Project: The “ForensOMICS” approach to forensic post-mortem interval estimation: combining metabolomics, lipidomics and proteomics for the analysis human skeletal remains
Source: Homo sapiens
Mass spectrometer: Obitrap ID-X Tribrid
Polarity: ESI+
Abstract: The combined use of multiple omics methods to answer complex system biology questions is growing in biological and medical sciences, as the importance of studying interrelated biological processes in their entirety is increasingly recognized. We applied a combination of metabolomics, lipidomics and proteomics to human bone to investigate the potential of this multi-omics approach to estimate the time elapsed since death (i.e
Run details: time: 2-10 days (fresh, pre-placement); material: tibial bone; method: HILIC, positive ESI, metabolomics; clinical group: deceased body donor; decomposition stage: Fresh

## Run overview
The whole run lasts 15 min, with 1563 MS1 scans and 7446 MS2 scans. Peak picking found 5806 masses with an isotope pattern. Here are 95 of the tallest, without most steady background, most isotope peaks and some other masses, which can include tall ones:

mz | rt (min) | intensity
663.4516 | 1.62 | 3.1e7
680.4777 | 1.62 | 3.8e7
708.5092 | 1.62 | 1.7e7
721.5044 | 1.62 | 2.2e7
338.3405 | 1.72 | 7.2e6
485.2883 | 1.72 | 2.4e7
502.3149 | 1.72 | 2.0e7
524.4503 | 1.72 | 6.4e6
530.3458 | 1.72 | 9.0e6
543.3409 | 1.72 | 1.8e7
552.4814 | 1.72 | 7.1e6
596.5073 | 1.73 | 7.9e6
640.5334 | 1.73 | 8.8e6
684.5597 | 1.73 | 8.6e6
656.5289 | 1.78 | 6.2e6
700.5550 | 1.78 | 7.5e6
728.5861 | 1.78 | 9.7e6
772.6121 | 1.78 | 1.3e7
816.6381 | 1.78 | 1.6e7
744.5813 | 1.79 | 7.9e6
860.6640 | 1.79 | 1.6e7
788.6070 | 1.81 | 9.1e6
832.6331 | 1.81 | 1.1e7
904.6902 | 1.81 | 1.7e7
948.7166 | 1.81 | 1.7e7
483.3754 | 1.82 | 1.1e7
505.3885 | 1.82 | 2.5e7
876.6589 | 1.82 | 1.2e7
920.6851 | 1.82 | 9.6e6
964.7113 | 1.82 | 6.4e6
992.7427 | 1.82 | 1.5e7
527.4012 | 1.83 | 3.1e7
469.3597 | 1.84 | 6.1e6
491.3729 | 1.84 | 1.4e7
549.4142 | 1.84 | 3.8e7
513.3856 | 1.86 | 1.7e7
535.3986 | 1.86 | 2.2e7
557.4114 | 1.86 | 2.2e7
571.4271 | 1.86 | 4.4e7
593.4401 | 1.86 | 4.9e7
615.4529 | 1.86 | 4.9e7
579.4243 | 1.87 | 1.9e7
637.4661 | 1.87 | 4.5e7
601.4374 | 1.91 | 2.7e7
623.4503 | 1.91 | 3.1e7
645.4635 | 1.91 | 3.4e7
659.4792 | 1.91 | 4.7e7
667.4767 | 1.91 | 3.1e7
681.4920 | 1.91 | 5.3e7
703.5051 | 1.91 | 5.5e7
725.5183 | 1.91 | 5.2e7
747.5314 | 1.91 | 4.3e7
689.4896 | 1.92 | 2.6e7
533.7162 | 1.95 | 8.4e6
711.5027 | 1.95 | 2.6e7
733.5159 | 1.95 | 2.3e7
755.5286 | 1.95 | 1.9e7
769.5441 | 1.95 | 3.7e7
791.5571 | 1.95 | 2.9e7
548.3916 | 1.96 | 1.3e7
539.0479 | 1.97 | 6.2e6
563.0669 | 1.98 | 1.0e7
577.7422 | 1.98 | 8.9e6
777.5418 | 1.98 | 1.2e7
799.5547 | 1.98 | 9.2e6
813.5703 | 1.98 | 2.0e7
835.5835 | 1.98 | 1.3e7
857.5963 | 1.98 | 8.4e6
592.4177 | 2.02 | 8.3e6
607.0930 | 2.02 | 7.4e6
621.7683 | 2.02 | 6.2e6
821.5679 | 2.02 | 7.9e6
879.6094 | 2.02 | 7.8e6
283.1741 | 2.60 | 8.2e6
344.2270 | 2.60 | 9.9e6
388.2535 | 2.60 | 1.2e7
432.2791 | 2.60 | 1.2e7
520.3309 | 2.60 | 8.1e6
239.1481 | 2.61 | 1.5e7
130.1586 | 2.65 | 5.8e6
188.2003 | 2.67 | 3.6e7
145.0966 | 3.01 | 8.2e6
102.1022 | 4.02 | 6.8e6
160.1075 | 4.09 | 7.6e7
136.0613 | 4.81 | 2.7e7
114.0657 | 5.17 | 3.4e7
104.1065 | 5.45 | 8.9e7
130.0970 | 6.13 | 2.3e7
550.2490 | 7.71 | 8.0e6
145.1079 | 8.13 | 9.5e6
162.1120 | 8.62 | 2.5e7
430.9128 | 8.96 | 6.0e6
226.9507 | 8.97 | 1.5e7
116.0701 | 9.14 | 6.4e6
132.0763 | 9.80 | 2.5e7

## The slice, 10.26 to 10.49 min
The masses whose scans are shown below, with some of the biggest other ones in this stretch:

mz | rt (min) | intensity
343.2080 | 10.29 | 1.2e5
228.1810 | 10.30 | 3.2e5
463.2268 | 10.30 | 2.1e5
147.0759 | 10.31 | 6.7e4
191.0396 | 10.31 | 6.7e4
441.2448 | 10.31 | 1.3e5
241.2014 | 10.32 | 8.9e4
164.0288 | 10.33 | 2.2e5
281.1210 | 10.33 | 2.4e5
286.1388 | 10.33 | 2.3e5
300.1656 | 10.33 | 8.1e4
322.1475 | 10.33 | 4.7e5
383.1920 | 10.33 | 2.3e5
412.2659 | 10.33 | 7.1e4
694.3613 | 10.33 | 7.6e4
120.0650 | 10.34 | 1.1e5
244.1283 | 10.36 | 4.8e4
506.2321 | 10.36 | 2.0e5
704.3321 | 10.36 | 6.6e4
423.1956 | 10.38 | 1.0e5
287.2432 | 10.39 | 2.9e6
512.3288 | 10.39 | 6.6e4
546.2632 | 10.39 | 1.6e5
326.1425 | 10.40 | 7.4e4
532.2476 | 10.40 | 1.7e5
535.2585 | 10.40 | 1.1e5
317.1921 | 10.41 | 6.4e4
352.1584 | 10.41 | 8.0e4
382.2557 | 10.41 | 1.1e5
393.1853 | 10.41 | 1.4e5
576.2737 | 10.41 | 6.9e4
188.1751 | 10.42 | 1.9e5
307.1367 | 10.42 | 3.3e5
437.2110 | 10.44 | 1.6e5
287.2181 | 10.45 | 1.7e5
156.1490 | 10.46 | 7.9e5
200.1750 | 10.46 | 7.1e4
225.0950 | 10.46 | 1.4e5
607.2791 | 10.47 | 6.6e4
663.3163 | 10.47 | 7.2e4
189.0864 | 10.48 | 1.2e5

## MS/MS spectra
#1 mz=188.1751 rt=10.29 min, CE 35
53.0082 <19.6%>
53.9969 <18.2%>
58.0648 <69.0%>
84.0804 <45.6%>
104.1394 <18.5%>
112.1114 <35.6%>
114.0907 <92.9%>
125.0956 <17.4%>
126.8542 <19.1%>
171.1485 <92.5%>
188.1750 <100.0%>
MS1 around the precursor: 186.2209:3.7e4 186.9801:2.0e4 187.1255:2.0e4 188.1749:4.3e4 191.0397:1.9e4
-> Likely N8-Acetylspermidine, CC(=O)NCCCCNCCCN (C9H21N3O, [M+H]+). (p = 0.82). Class: Carboximidic acids and derivatives.
Structure candidates for C9H21N3O [M+H]+, most likely first:
- 82% N8-Acetylspermidine, CC(=O)NCCCCNCCCN
- 18% not listed
Peak assignments:
- m/z 53.9969 C2NO+
- m/z 58.0648 C3H8N+
- m/z 84.0804 C5H10N+
- m/z 112.1114 C7H14N+ (loss of C2H8N2O)
- m/z 114.0907 C6H12NO+ (*CCCCNC(C)=O)
- m/z 171.1485 C9H19N2O+ (loss of NH3)
- m/z 188.1750 C9H22N3O+ (precursor)

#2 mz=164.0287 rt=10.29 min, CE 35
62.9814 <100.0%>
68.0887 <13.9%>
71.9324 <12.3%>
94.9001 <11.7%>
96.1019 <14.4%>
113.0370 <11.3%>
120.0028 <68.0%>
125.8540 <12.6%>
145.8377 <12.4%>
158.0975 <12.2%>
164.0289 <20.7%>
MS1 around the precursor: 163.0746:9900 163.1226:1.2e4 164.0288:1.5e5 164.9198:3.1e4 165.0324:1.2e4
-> Reads as inorganic or metal-containing ion. A better scan would help confirm this. (p = 0.78)

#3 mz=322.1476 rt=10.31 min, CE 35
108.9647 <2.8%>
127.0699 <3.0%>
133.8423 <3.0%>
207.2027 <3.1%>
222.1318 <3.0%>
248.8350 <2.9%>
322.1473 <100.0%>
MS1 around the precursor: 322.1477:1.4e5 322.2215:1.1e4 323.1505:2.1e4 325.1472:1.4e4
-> Best ion formula, uncertain: C12H21N5NaO4+. A better scan would help confirm this.

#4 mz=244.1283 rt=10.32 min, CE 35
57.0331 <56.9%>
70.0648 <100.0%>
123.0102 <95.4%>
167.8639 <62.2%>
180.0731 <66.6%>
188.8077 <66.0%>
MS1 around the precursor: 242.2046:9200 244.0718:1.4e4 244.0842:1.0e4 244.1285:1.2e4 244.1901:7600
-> Ion formula C10H18N3O4+; adduct and structure open. A better scan would help confirm this. Some main peaks are unassigned, so the spectrum may be mixed. The spectrum may be mixed.

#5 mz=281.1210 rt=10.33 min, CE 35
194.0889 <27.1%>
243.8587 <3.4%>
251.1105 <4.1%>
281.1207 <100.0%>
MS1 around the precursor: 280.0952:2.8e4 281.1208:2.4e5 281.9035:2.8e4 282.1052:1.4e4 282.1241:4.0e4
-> Best ion formula, uncertain: C10H18N4NaO4+. (p = 0.83).
Structure candidates for C10H18N4O4 [M+Na]+, most likely first:
- 12% COCN1C(=O)N(C)C2C1N(C)C(=O)N2CCO
- 88% not listed
Peak assignments:
- m/z 194.0889 C7H13N3NaO2+ (loss of C3H5NO2)
- m/z 251.1105 C9H16N4NaO3+ (loss of CH2O)
- m/z 281.1207 C10H18N4NaO4+ (precursor)

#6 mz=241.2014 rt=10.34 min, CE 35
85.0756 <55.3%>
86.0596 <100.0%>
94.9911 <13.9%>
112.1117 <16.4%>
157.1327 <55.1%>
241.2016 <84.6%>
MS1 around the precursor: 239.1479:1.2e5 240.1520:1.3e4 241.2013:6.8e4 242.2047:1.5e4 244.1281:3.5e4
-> Best ion formula, uncertain: C12H25N4O+. (p = 0.85).
Peak assignments:
- m/z 85.0756 C4H9N2+
- m/z 86.0596 C4H8NO+
- m/z 112.1117 C7H14N+
- m/z 157.1327 C8H17N2O+ (loss of C4H8N2)
- m/z 241.2016 C12H25N4O+ (precursor)

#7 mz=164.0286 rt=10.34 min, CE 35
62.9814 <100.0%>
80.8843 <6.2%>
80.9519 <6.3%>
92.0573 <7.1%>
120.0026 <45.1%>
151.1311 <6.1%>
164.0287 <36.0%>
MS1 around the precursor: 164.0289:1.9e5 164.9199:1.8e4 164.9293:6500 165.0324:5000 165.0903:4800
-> Reads as inorganic or metal-containing ion. A better scan would help confirm this. (p = 0.78)

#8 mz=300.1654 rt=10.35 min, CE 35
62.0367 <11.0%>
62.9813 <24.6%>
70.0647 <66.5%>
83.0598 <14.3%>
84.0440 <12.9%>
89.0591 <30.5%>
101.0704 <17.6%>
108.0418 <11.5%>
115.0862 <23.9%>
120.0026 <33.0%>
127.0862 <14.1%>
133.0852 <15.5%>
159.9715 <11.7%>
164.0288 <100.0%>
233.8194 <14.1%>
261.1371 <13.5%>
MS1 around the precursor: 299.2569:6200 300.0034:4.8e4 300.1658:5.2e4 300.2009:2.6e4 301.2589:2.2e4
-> C12H22N5O4+; most likely C12H21N5O4 as [M+H]+. No structure assigned. A better scan would help confirm this. (p = 0.92) The spectrum may be mixed.
Structure candidates for C12H21N5O4 [M+H]+, most likely first:
- 13% NC(=O)CCC(N)C(=O)NCC(=O)N1CCCC1C(N)=O (in silico)
- 87% not listed
Peak assignments:
- m/z 70.0647 C4H8N+
- m/z 83.0598 C4H7N2+
- m/z 84.0440 C4H6NO+
- m/z 89.0591 C4H9O2+
- m/z 101.0704 C4H9N2O+
- m/z 115.0862 C5H11N2O+
- m/z 127.0862 C6H11N2O+
- m/z 133.0852 C6H13O3+

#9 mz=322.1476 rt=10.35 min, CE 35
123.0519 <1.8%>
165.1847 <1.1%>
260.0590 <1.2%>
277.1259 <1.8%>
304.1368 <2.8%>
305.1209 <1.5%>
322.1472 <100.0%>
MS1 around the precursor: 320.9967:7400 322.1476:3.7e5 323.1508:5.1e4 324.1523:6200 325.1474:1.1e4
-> Elutes with scan 8, and the two masses fit one molecule, C12H21N5O4, as [M+H]+ there and [M+Na]+ here. The ion is then C12H21N5NaO4+.
Peak assignments:
- m/z 123.0519 C4H8N2NaO+
- m/z 277.1259 C11H18N4NaO3+ (loss of CH3NO)
- m/z 304.1368 C12H19N5NaO3+ (loss of H2O)
- m/z 305.1209 C12H18N4NaO4+ (loss of NH3)
- m/z 322.1472 C12H21N5NaO4+ (precursor)

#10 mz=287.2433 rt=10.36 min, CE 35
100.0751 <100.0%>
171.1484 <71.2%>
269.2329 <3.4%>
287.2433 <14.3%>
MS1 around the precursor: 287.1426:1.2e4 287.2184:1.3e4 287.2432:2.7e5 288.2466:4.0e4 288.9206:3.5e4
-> Likely N1,N12-Diacetylspermine, CC(=O)NCCCNCCCCNCCCNC(C)=O (C14H30N4O2, [M+H]+). (p = 0.72). Class: Carboximidic acids and derivatives.
Structure candidates for C14H30N4O2 [M+H]+, most likely first:
- 72% N1,N12-Diacetylspermine, CC(=O)NCCCNCCCCNCCCNC(C)=O
- 28% not listed
Peak assignments:
- m/z 100.0751 C5H10NO+ (*CCCNC(C)=O)
- m/z 171.1484 C9H19N2O+ (*CCCCNCCCNC(C)=O)
- m/z 287.2433 C14H31N4O2+ (precursor)

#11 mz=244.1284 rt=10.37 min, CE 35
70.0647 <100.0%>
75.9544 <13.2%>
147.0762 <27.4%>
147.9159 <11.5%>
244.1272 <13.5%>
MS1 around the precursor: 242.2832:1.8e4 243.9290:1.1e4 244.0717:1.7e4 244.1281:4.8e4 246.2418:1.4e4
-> Best ion formula, uncertain: C10H18N3O4+. (p = 0.83). Class: Carboxylic acids and derivatives.
Structure candidates for C10H17N3O4 [M+H]+, most likely first:
- 11% Pro-Gln, NC(=O)CCC(NC(=O)C1CCCN1)C(=O)O
- 7% COC(=O)CNC(=O)CNC(=O)C1CCCN1 (in silico)
- 7% Pro-Gly-Ala, CC(NC(=O)CNC(=O)C1CCCN1)C(=O)O
- 75% not listed
Peak assignments:
- m/z 70.0647 C4H8N+
- m/z 147.0762 C5H11N2O3+ (loss of C5H7NO)
- m/z 244.1272 C10H18N3O4+ (precursor)

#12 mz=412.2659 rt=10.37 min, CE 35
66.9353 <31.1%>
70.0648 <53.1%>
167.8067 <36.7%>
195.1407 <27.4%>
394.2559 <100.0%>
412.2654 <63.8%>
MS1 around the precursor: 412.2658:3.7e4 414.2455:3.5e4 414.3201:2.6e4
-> Best ion formula, uncertain: C20H39NNaO6+.

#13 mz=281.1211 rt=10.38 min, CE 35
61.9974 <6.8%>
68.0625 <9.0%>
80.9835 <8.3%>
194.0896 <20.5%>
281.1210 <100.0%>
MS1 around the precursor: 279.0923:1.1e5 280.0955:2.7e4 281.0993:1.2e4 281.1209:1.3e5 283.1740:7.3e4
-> Best ion formula, uncertain: C10H18N4NaO4+. A better scan would help confirm this. (p = 0.74).
Peak assignments:
- m/z 194.0896 C7H13N3NaO2+ (loss of C3H5NO2)
- m/z 281.1210 C10H18N4NaO4+ (precursor)

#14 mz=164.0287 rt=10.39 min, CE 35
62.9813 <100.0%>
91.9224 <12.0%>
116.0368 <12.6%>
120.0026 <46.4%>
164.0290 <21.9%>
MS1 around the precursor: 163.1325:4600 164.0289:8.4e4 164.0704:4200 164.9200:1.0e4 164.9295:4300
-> Reads as inorganic or metal-containing ion. A better scan would help confirm this. (p = 0.78)

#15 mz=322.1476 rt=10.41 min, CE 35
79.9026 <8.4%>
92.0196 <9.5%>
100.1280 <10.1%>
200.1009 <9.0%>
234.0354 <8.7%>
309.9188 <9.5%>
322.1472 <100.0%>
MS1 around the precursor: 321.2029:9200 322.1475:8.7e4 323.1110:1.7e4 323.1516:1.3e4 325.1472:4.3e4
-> Elutes with scan 8, and the two masses fit one molecule, C12H21N5O4, as [M+H]+ there and [M+Na]+ here. That would make the ion C12H21N5NaO4+.

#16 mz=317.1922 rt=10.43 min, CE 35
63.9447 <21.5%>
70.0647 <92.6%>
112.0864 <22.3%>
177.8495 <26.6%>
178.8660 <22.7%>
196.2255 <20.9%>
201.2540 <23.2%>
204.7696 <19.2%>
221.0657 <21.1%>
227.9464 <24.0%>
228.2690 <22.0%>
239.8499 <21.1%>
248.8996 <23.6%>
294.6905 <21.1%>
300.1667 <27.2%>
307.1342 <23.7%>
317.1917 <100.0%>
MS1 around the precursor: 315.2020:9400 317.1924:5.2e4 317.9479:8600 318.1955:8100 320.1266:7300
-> Best ion formula, uncertain: C12H25N6O4+. A better scan would help confirm this. Some main peaks are unassigned, so the spectrum may be mixed.

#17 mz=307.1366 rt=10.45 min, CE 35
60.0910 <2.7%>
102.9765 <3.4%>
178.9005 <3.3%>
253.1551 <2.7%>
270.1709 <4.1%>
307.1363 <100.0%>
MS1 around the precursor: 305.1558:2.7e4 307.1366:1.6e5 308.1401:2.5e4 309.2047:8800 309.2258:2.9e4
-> Ion formula C12H20N4NaO4+; adduct and structure open. This ion alone may not settle the call.

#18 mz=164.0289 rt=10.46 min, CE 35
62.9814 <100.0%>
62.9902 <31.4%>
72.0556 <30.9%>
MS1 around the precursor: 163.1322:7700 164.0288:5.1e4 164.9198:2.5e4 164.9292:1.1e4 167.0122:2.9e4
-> Reads as inorganic or metal-containing ion. A better scan would help confirm this. (p = 0.78)

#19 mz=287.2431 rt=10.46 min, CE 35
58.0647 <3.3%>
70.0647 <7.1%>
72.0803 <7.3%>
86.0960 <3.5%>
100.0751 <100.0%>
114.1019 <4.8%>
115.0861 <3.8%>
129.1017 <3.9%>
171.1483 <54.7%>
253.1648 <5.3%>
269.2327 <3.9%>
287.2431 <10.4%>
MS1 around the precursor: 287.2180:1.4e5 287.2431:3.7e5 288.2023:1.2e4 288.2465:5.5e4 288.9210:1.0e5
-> Likely N1,N12-Diacetylspermine, CC(=O)NCCCNCCCCNCCCNC(C)=O (C14H30N4O2, [M+H]+). (p = 0.71). Class: Carboximidic acids and derivatives.
Structure candidates for C14H30N4O2 [M+H]+, most likely first:
- 71% N1,N12-Diacetylspermine, CC(=O)NCCCNCCCCNCCCNC(C)=O
- 29% not listed
Peak assignments:
- m/z 70.0647 C4H8N+
- m/z 72.0803 C4H10N+
- m/z 100.0751 C5H10NO+ (*CCCNC(C)=O)
- m/z 114.1019 C5H12N3+
- m/z 171.1483 C9H19N2O+ (*CCCCNCCCNC(C)=O)
- m/z 287.2431 C14H31N4O2+ (precursor)

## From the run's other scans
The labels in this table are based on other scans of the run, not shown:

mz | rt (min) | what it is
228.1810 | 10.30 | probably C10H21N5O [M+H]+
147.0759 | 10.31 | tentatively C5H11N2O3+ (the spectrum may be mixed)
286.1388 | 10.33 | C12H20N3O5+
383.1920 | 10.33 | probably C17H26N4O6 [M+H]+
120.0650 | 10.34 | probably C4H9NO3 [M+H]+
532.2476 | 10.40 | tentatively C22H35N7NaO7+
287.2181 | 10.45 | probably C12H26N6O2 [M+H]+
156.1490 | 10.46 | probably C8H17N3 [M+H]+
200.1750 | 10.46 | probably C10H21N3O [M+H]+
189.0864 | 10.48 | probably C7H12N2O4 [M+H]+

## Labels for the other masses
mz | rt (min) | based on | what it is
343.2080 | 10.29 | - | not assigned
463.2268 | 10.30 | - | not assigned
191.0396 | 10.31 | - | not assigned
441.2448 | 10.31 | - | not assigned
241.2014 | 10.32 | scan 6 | tentatively C12H25N4O+
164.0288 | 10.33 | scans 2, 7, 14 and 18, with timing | probably [M+2Na-H]+ of the molecule that gives 120.0650 (C4H9NO3)
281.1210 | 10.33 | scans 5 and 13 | tentatively C10H18N4NaO4+
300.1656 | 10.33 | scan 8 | probably C12H21N5O4 [M+H]+ (the spectrum may be mixed)
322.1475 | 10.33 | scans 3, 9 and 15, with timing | probably [M+Na]+ of the molecule that gives 300.1656 (C12H21N5O4)
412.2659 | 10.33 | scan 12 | tentatively C20H39NNaO6+
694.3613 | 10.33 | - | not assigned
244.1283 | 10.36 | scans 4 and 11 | probably C10H18N3O4+ (the spectrum may be mixed)
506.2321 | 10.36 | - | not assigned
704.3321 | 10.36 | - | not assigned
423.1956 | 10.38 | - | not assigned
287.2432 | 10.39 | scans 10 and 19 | likely N1,N12-Diacetylspermine, C14H30N4O2 [M+H]+
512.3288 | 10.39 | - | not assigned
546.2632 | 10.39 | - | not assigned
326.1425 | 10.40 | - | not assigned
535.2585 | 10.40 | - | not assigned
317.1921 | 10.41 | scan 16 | tentatively C12H25N6O4+ (the spectrum may be mixed)
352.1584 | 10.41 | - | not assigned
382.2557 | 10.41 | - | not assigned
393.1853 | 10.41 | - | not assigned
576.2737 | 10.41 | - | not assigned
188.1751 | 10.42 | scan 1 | likely N8-Acetylspermidine, C9H21N3O [M+H]+
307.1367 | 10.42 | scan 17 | probably C12H20N4NaO4+
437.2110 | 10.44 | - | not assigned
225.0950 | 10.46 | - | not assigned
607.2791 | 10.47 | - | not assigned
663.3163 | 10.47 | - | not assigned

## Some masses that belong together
- At 10.33 min, 2 masses probably come from one molecule, C12H21N5O4: 300.1656 [M+H]+ and 322.1475 [M+Na]+.
- At 10.34 min, 2 masses probably come from one molecule, C4H9NO3: 120.0650 [M+H]+ and 164.0288 [M+2Na-H]+.